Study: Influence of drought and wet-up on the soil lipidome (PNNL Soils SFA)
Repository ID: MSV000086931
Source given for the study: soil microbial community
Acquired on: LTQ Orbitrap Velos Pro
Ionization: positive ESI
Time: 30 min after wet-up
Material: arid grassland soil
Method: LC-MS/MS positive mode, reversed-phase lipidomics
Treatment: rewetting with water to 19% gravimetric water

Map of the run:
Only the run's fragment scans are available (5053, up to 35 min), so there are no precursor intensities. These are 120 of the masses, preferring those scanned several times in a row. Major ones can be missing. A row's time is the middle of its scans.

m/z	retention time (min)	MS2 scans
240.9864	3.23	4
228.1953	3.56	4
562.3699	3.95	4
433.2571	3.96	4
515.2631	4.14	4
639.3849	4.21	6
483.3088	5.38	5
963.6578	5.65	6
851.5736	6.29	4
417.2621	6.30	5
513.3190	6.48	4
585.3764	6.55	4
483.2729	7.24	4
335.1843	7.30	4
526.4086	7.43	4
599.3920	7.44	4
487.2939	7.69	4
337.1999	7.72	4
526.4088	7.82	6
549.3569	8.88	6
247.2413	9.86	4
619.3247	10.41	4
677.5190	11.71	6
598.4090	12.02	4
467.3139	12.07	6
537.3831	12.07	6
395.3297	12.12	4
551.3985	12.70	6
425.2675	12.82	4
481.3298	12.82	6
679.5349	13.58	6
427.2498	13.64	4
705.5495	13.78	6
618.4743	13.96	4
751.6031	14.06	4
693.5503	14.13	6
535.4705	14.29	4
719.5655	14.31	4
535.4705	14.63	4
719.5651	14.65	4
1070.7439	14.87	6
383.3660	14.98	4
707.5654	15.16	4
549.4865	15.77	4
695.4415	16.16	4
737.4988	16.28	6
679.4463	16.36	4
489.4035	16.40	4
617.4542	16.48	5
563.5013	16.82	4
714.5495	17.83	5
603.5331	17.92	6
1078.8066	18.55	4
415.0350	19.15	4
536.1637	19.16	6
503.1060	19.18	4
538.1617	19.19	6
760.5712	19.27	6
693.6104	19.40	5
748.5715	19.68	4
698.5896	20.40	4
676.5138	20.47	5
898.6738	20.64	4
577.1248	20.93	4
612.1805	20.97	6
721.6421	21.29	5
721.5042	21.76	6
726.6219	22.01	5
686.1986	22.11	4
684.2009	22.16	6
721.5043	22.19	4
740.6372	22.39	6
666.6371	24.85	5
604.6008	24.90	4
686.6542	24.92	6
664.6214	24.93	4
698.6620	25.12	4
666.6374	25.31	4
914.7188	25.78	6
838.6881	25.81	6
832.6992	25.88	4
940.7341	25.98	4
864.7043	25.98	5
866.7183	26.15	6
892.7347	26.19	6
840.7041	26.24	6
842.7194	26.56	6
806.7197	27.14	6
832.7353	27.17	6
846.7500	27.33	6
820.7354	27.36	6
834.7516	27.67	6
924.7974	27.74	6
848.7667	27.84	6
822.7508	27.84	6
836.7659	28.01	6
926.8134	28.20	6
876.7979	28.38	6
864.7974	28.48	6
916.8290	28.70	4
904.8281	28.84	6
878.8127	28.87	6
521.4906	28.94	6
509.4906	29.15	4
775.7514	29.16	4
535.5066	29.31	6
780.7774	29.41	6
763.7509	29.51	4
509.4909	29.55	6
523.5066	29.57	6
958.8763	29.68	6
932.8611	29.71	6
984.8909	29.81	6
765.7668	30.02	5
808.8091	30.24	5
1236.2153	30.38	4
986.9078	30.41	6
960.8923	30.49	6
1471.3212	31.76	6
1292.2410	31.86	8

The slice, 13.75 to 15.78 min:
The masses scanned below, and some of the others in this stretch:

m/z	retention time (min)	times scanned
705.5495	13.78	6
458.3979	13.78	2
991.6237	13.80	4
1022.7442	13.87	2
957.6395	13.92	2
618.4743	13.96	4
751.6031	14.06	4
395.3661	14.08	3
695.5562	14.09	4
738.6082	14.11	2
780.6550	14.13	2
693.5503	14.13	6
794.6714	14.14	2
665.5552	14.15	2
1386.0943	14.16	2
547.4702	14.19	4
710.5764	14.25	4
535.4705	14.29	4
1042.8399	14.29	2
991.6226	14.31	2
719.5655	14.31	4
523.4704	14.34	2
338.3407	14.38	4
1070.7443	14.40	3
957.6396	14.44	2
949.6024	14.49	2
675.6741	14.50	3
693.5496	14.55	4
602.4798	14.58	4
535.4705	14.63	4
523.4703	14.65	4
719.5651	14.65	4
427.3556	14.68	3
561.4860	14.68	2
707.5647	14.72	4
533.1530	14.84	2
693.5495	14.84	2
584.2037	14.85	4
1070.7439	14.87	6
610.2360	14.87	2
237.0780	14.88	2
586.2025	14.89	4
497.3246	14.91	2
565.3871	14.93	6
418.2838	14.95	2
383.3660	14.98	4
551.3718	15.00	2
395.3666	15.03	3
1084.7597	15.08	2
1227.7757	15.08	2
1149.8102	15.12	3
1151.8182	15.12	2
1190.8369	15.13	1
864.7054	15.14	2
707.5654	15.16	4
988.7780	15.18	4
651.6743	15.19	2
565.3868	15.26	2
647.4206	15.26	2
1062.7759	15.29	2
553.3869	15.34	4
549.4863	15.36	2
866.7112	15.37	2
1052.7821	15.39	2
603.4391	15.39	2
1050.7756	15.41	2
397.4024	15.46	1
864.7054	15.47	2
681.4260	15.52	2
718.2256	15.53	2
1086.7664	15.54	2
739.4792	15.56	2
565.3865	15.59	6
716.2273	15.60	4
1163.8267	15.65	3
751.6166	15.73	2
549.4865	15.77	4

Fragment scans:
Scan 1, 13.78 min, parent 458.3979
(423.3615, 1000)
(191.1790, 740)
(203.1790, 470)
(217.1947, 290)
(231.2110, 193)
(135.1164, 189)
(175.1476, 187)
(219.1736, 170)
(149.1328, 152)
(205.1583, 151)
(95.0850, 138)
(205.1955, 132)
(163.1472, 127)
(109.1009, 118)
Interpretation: C30H52NO2+; most likely C30H48O2 as [M+NH4]+. No structure assigned. Likely class: Prenol lipids.
Assigned peaks: 423.3615 C30H47O+ (loss of H2O + NH3); 219.1736 C15H23O+; 217.1947 C16H25+; 205.1583 C14H21O+; 203.1790 C15H23+; 191.1790 C14H23+; 175.1476 C13H19+; 163.1472 C12H19+; 149.1328 C11H17+; 135.1164 C10H15+; 109.1009 C8H13+; 95.0850 C7H11+

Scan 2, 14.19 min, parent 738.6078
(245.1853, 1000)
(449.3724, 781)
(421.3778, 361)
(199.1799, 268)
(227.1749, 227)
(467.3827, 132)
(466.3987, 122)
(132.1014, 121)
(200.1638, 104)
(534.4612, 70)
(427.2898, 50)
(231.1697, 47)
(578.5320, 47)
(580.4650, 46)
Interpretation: Fragments with one fitting formula: 132.1014 C6H14NO2+. No confident formula. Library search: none.

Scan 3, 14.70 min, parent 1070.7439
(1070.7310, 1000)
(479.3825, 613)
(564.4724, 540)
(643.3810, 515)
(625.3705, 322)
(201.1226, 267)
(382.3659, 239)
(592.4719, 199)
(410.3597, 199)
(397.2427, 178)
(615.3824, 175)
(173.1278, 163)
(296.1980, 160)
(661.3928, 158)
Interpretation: Fragments with one fitting formula: 173.1278 C8H17N2O2+. No confident formula. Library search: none.

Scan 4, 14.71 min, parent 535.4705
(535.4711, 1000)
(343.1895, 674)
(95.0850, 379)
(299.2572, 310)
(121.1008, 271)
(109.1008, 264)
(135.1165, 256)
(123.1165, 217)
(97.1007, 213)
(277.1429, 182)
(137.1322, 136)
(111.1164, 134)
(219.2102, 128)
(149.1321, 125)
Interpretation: Fragments with one fitting formula: 149.1321 C11H17+, 137.1322 C10H17+, 135.1165 C10H15+, 123.1165 C9H15+, 121.1008 C9H13+, 111.1164 C8H15+, 109.1008 C8H13+, 97.1007 C7H13+, 95.0850 C7H11+. No confident formula. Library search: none.

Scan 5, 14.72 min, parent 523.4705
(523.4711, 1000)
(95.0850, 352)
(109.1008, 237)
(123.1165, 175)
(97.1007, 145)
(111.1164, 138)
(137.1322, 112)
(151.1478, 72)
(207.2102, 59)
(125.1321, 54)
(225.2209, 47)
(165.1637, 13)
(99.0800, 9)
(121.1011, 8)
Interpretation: Best ion formula, uncertain: C33H63O4+.
Assigned peaks: 523.4711 C33H63O4+ precursor; 225.2209 C15H29O+; 207.2102 C15H27+; 151.1478 C11H19+; 137.1322 C10H17+; 125.1321 C9H17+; 123.1165 C9H15+; 111.1164 C8H15+; 109.1008 C8H13+; 97.1007 C7H13+; 95.0850 C7H11+

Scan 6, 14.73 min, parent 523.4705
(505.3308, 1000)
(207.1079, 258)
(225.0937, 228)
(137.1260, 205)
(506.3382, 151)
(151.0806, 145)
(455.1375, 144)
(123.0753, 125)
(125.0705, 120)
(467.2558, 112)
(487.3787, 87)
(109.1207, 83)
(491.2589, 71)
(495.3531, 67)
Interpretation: Ion formula C33H63O4+; adduct and structure open. A better scan would help confirm this.

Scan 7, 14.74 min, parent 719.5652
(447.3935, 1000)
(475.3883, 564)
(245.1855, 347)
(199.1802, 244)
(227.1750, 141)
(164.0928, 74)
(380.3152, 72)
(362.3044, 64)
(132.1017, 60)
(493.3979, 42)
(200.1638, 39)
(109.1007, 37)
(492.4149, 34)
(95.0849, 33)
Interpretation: Fragments with one fitting formula: 164.0928 C7H10N5+, 132.1017 C6H14NO2+. Ranked ion formulas (unconfirmed): C41H75N4O6+ 0.17. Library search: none.

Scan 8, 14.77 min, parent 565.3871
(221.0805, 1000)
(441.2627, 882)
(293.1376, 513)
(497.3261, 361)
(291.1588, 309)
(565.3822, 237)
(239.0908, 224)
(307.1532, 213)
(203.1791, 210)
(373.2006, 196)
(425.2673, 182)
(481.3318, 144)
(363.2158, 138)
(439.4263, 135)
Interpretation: Best ion formula, uncertain: C36H53O5+.
Assigned peaks: 565.3822 C36H53O5+ precursor; 497.3261 C31H45O5+ (loss of C5H8); 441.2627 C27H37O5+ (loss of C9H16); 425.2673 C27H37O4+ (loss of C9H16O); 373.2006 C22H29O5+ (loss of C14H24); 363.2158 C21H31O5+; 307.1532 C17H23O5+; 293.1376 C16H21O5+; 291.1588 C17H23O4+; 239.0908 C12H15O5+; 221.0805 C12H13O4+; 203.1791 C15H23+

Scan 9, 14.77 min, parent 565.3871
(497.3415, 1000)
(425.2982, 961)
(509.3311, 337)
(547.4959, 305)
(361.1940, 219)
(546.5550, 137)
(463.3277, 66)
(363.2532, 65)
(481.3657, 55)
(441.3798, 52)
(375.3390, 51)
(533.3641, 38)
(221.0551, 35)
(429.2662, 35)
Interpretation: Best ion formula, uncertain: C36H53O5+. A better scan would help confirm this.

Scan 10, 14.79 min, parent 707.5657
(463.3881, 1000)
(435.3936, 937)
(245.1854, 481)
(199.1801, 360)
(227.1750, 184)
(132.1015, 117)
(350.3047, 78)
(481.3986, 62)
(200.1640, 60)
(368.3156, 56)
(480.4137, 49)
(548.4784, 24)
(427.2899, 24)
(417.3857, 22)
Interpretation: Fragments with one fitting formula: 132.1015 C6H14NO2+. Ranked ion formulas (unconfirmed): C38H80N2O7P+ 0.21. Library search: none.

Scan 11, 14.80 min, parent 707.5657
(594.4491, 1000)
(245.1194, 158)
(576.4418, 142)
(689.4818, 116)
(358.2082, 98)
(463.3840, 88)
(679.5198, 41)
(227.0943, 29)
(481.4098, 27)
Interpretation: Ranked ion formulas (unconfirmed): C38H80N2O7P+ 0.20. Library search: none.

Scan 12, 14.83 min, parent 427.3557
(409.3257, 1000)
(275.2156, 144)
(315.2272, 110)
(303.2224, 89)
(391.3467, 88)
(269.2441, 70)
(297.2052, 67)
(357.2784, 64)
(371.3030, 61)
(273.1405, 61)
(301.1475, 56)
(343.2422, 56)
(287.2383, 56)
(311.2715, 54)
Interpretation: Ion formula C29H47O2+; adduct and structure open. A better scan would help confirm this. Much of the strong signal is not assigned to this ion.

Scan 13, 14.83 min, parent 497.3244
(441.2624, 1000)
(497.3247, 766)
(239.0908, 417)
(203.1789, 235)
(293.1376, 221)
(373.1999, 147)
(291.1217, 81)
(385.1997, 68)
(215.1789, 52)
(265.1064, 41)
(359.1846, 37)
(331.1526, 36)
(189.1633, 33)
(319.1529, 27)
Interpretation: Formula only (level 4): ion C31H45O5+; adduct uncertain.
Assigned peaks: 497.3247 C31H45O5+ precursor; 441.2624 C27H37O5+ (loss of C4H8); 385.1997 C23H29O5+ (loss of C8H16); 373.1999 C22H29O5+ (loss of C9H16); 293.1376 C16H21O5+; 291.1217 C16H19O5+; 265.1064 C14H17O5+; 239.0908 C12H15O5+; 215.1789 C16H23+; 203.1789 C15H23+

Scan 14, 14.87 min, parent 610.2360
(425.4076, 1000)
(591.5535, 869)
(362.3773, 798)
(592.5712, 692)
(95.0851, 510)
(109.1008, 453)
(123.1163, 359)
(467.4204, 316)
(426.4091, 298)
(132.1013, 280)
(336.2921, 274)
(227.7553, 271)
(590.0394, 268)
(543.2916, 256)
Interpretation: Fragments with one fitting formula: 132.1013 C6H14NO2+, 123.1163 C9H15+, 109.1008 C8H13+, 95.0851 C7H11+. No confident formula. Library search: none.

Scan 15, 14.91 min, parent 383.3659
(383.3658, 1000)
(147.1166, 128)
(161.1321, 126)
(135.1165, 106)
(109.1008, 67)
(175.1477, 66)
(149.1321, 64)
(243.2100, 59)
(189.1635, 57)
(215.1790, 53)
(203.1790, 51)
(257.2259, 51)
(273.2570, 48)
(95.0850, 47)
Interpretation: Ion formula C28H47+; adduct and structure open. Likely class: Steroids and steroid derivatives.
Assigned peaks: 383.3658 C28H47+ precursor; 273.2570 C20H33+ (loss of C8H14); 257.2259 C19H29+ (loss of C9H18); 243.2100 C18H27+ (loss of C10H20); 215.1790 C16H23+ (loss of C12H24); 203.1790 C15H23+ (loss of C13H24); 189.1635 C14H21+ (loss of C14H26); 175.1477 C13H19+; 161.1321 C12H17+; 149.1321 C11H17+; 147.1166 C11H15+; 135.1165 C10H15+; 109.1008 C8H13+; 95.0850 C7H11+

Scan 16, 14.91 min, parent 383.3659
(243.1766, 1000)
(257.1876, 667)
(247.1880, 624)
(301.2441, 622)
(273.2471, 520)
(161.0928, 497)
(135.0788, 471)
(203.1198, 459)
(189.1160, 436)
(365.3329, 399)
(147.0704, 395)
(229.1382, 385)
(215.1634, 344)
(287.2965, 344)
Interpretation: Ion formula C28H47+; adduct and structure open. A better scan would help confirm this. Much of the strong signal is not assigned to this ion.

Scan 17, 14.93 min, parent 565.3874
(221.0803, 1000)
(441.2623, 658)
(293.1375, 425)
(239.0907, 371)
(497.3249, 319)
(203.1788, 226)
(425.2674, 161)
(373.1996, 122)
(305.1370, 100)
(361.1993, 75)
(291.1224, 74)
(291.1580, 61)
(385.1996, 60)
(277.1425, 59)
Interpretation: C36H53O5+; most likely C36H52O5 as [M+H]+. No structure assigned.
Structure candidates for C36H52O5 [M+H]+, most likely first: CCC(C)C(=O)C12C(=O)C3=C(OC(C)(C)C4OC34)C(CC=C(C)C)(CC(CC=C(C)C)C1(C)CCC=C(C)C)C2=O (in silico), p=0.14; none of these, p=0.86
Assigned peaks: 497.3249 C31H45O5+ (loss of C5H8); 441.2623 C27H37O5+ (loss of C9H16); 425.2674 C27H37O4+ (loss of C9H16O); 385.1996 C23H29O5+ (loss of C13H24); 373.1996 C22H29O5+ (loss of C14H24); 361.1993 C21H29O5+; 305.1370 C17H21O5+; 293.1375 C16H21O5+; 291.1580 C17H23O4+; 291.1224 C16H19O5+; 277.1425 C16H21O4+; 239.0907 C12H15O5+; 221.0803 C12H13O4+; 203.1788 C15H23+

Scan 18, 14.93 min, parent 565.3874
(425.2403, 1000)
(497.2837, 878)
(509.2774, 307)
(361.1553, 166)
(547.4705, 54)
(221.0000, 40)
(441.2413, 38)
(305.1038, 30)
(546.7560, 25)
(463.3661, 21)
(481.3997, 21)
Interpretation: Best ion formula, uncertain: C36H53O5+. A better scan would help confirm this. Much of the strong signal is not assigned to this ion.

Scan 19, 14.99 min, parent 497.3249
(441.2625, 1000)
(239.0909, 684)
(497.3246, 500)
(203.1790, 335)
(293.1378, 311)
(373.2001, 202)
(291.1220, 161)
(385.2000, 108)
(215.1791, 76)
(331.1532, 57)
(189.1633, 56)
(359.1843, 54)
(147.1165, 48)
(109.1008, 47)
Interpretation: The ion is best explained as C31H45O5+.
Assigned peaks: 497.3246 C31H45O5+ precursor; 441.2625 C27H37O5+ (loss of C4H8); 385.2000 C23H29O5+ (loss of C8H16); 373.2001 C22H29O5+ (loss of C9H16); 359.1843 C21H27O5+ (loss of C10H18); 331.1532 C19H23O5+ (loss of C12H22); 293.1378 C16H21O5+; 291.1220 C16H19O5+; 239.0909 C12H15O5+; 215.1791 C16H23+; 203.1790 C15H23+; 189.1633 C14H21+; 147.1165 C11H15+; 109.1008 C8H13+

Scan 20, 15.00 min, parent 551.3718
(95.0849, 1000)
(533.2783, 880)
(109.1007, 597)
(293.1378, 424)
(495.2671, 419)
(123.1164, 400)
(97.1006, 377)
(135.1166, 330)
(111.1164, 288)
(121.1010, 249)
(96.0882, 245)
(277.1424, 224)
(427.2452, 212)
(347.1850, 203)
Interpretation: Fragments with one fitting formula: 135.1166 C10H15+, 123.1164 C9H15+, 121.1010 C9H13+, 111.1164 C8H15+, 109.1007 C8H13+, 97.1006 C7H13+, 95.0849 C7H11+. No confident formula. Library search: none.

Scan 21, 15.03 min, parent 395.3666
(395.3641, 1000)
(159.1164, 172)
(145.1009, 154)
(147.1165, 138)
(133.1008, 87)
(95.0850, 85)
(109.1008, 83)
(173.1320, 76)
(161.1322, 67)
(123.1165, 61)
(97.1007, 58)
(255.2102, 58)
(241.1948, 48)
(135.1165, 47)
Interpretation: Best ion formula, uncertain: C29H47+. Likely class: Steroids and steroid derivatives.
Structure candidates, most likely first: Ikshusterol, CCC(CCC(C)C1CCC2C3C(O)C=C4CC(O)CCC4(C)C3CCC12C)C(C)C as [M+H-2H2O]+, p=0.19; Stigmast-4-ene-3,6-diol, CCC(CCC(C)C1CCC2C3CC(O)C4=CC(O)CCC4(C)C3CCC12C)C(C)C as [M+H-2H2O]+, p=0.04; CCC(CCC(C)C1CCC2C3C=CC4=CC=CCC4(C)C3CCC12C)C(C)C as [M+H]+, p=0.04; none of these, p=0.73
Assigned peaks: 395.3641 C29H47+ precursor; 255.2102 C19H27+ (loss of C10H20); 241.1948 C18H25+ (loss of C11H22); 173.1320 C13H17+; 161.1322 C12H17+; 159.1164 C12H15+; 147.1165 C11H15+; 145.1009 C11H13+; 135.1165 C10H15+; 133.1008 C10H13+; 123.1165 C9H15+; 109.1008 C8H13+; 97.1007 C7H13+; 95.0850 C7H11+

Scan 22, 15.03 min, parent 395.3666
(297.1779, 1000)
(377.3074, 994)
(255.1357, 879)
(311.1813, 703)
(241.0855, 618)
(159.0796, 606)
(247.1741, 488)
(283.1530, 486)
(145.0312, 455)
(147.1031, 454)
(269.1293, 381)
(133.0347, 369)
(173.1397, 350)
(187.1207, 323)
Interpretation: Best ion formula, uncertain: C29H47+. A better scan would help confirm this. Much of the strong signal is not assigned to this ion.

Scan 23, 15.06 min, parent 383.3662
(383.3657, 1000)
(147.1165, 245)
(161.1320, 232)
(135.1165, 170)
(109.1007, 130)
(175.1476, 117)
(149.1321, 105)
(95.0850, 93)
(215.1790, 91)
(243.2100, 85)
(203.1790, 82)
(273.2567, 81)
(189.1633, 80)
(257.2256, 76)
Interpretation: Ion formula C28H47+; adduct and structure open. Likely class: Steroids and steroid derivatives.
Assigned peaks: 383.3657 C28H47+ precursor; 273.2567 C20H33+ (loss of C8H14); 257.2256 C19H29+ (loss of C9H18); 243.2100 C18H27+ (loss of C10H20); 215.1790 C16H23+ (loss of C12H24); 203.1790 C15H23+ (loss of C13H24); 189.1633 C14H21+ (loss of C14H26); 175.1476 C13H19+; 161.1320 C12H17+; 149.1321 C11H17+; 147.1165 C11H15+; 135.1165 C10H15+; 109.1007 C8H13+; 95.0850 C7H11+

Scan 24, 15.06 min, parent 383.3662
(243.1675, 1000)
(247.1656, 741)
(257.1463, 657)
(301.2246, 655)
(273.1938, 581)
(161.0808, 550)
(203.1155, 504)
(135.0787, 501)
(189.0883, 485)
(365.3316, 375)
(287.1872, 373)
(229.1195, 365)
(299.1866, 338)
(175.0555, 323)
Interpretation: Ion formula C28H47+; adduct and structure open. A better scan would help confirm this. Much of the strong signal is not assigned to this ion.

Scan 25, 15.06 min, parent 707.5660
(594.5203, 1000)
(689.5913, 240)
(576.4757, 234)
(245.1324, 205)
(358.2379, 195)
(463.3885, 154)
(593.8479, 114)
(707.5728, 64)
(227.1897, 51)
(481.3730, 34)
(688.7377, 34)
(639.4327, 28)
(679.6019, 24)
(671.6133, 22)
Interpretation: Ranked ion formulas (unconfirmed): C38H80N2O7P+ 0.12. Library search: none.

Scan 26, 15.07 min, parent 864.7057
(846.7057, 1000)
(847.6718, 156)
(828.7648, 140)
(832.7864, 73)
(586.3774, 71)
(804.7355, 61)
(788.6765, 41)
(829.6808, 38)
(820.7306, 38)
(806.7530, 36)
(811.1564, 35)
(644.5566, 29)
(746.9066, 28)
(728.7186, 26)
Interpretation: Best ion formula, uncertain: C55H94NO6+. A better scan would help confirm this.

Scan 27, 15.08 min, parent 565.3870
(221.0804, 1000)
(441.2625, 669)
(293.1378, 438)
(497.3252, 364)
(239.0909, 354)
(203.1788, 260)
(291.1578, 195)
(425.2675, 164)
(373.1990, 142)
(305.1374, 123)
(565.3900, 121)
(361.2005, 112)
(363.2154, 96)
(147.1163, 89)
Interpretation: C36H53O5+; most likely C36H52O5 as [M+H]+. No structure assigned.
Structure candidates for C36H52O5 [M+H]+, most likely first: CCC(C)C(=O)C12C(=O)C3=C(OC(C)(C)C4OC34)C(CC=C(C)C)(CC(CC=C(C)C)C1(C)CCC=C(C)C)C2=O (in silico), p=0.14; none of these, p=0.86
Assigned peaks: 565.3900 C36H53O5+ precursor; 497.3252 C31H45O5+ (loss of C5H8); 441.2625 C27H37O5+ (loss of C9H16); 425.2675 C27H37O4+ (loss of C9H16O); 373.1990 C22H29O5+ (loss of C14H24); 363.2154 C21H31O5+; 361.2005 C21H29O5+; 305.1374 C17H21O5+; 293.1378 C16H21O5+; 291.1578 C17H23O4+; 239.0909 C12H15O5+; 221.0804 C12H13O4+; 203.1788 C15H23+; 147.1163 C11H15+

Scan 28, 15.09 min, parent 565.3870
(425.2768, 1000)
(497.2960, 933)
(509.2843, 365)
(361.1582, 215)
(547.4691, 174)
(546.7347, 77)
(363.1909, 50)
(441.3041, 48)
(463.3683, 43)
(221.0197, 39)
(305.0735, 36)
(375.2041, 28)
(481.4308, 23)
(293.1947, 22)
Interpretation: Best ion formula, uncertain: C36H53O5+. A better scan would help confirm this. Much of the strong signal is not assigned to this ion.

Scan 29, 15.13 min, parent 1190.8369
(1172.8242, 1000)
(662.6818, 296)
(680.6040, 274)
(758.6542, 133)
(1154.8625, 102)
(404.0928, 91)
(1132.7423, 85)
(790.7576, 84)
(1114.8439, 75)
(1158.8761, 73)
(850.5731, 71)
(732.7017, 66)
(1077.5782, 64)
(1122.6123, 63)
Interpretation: Precursor loses H2O to 1172.8242, HCl to 1154.8625. No confident formula. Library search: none.

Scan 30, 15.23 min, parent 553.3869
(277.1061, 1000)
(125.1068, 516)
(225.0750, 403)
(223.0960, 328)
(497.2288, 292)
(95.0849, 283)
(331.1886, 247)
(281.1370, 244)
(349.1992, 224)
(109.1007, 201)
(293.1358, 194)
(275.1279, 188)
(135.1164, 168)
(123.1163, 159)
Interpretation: C35H53O5+; most likely C35H52O5 as [M+H]+. No structure assigned. Likely class: Prenol lipids.
Assigned peaks: 349.1992 C20H29O5+; 331.1886 C20H27O4+; 281.1370 C15H21O5+; 277.1061 C15H17O5+; 275.1279 C16H19O4+; 225.0750 C11H13O5+; 223.0960 C12H15O4+; 135.1164 C10H15+; 123.1163 C9H15+; 109.1007 C8H13+; 95.0849 C7H11+

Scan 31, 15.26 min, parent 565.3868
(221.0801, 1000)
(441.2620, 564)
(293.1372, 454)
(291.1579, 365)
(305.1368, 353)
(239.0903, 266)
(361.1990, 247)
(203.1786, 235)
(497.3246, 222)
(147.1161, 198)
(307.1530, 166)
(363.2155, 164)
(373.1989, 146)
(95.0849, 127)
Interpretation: Ion formula C36H53O5+; adduct and structure open. Likely class: Prenol lipids.
Assigned peaks: 497.3246 C31H45O5+ (loss of C5H8); 441.2620 C27H37O5+ (loss of C9H16); 373.1989 C22H29O5+ (loss of C14H24); 363.2155 C21H31O5+; 361.1990 C21H29O5+; 307.1530 C17H23O5+; 305.1368 C17H21O5+; 293.1372 C16H21O5+; 291.1579 C17H23O4+; 239.0903 C12H15O5+; 221.0801 C12H13O4+; 203.1786 C15H23+; 147.1161 C11H15+; 95.0849 C7H11+

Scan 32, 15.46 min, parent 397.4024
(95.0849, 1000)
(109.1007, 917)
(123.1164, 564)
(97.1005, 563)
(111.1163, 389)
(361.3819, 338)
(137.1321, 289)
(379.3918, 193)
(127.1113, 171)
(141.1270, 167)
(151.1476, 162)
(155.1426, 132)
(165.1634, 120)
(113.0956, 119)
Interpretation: C26H53O2+; most likely C26H52O2 as [M+H]+. No structure assigned. Likely class: Fatty Acyls.
Assigned peaks: 379.3918 C26H51O+ (loss of H2O); 361.3819 C26H49+ (loss of 2 H2O); 165.1634 C12H21+; 155.1426 C10H19O+; 151.1476 C11H19+; 141.1270 C9H17O+; 137.1321 C10H17+; 127.1113 C8H15O+; 123.1164 C9H15+; 113.0956 C7H13O+; 111.1163 C8H15+; 109.1007 C8H13+; 97.1005 C7H13+; 95.0849 C7H11+

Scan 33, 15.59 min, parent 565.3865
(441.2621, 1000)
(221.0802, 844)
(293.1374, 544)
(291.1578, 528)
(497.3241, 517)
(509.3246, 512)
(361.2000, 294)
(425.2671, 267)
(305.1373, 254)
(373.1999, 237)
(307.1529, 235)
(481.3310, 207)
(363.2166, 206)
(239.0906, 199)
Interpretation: Ion formula C36H53O5+; adduct and structure open.
Assigned peaks: 509.3246 C32H45O5+ (loss of C4H8); 497.3241 C31H45O5+ (loss of C5H8); 481.3310 C31H45O4+ (loss of C5H8O); 441.2621 C27H37O5+ (loss of C9H16); 425.2671 C27H37O4+ (loss of C9H16O); 373.1999 C22H29O5+ (loss of C14H24); 363.2166 C21H31O5+; 361.2000 C21H29O5+; 307.1529 C17H23O5+; 305.1373 C17H21O5+; 293.1374 C16H21O5+; 291.1578 C17H23O4+; 239.0906 C12H15O5+; 221.0802 C12H13O4+

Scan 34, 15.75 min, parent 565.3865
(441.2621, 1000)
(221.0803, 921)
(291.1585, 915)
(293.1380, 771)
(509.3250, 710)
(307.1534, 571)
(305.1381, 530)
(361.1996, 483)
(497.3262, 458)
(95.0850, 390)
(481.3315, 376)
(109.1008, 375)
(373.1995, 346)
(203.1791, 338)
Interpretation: Ion formula C36H53O5+; adduct and structure open.
Assigned peaks: 509.3250 C32H45O5+ (loss of C4H8); 497.3262 C31H45O5+ (loss of C5H8); 441.2621 C27H37O5+ (loss of C9H16); 373.1995 C22H29O5+ (loss of C14H24); 361.1996 C21H29O5+; 307.1534 C17H23O5+; 305.1381 C17H21O5+; 293.1380 C16H21O5+; 291.1585 C17H23O4+; 221.0803 C12H13O4+; 203.1791 C15H23+; 109.1008 C8H13+; 95.0850 C7H11+

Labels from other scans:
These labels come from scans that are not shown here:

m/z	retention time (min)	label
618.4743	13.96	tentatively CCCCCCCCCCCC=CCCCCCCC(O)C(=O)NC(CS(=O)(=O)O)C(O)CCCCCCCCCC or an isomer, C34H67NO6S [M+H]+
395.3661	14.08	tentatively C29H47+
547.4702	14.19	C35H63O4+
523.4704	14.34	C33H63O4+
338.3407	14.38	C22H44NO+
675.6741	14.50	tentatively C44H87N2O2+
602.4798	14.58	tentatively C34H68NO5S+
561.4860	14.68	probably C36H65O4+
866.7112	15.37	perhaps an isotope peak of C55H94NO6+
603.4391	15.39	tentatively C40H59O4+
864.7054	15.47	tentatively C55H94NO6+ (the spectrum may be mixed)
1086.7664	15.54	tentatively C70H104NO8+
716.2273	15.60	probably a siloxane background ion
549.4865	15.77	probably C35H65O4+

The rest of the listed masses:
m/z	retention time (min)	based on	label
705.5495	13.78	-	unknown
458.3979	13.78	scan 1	probably C30H48O2 [M+NH4]+
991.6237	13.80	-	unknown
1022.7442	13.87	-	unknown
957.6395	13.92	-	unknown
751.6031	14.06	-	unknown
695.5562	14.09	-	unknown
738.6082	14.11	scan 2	unknown
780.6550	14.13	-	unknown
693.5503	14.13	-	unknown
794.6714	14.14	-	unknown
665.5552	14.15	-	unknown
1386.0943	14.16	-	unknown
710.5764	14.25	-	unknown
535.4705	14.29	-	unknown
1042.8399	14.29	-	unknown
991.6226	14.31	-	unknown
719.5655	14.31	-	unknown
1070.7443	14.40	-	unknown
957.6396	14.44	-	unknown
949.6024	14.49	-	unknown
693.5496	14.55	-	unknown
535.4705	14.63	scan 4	unknown
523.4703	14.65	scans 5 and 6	tentatively C33H63O4+
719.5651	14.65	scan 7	unknown
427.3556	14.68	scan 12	probably C29H47O2+ (the spectrum may be mixed)
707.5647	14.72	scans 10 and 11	unknown
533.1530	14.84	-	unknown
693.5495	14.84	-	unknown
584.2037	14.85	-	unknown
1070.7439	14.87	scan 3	unknown
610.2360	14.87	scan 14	unknown
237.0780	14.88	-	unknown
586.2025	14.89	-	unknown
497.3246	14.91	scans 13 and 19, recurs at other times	C31H45O5+ (perhaps background, or a peak's tail)
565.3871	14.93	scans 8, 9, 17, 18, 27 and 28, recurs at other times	probably C36H52O5 [M+H]+ (perhaps background, or a peak's tail)
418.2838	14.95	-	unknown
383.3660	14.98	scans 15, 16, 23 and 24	C28H47+
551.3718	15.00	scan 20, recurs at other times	unknown (perhaps background, or a peak's tail)
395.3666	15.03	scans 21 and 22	tentatively C29H47+
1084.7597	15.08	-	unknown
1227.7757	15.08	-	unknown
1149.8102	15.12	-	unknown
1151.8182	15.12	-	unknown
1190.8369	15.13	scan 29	unknown
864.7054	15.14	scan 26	tentatively C55H94NO6+
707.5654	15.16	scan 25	unknown
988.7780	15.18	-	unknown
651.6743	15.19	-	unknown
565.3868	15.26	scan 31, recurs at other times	C36H53O5+ (perhaps background, or a peak's tail)
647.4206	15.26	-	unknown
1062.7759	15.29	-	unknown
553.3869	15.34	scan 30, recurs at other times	probably C35H52O5 [M+H]+ (perhaps background, or a peak's tail)
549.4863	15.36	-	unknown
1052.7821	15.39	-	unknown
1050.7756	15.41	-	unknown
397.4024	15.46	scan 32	probably C26H52O2 [M+H]+
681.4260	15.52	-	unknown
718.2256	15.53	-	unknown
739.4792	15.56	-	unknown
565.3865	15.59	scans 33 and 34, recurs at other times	C36H53O5+ (perhaps background, or a peak's tail)
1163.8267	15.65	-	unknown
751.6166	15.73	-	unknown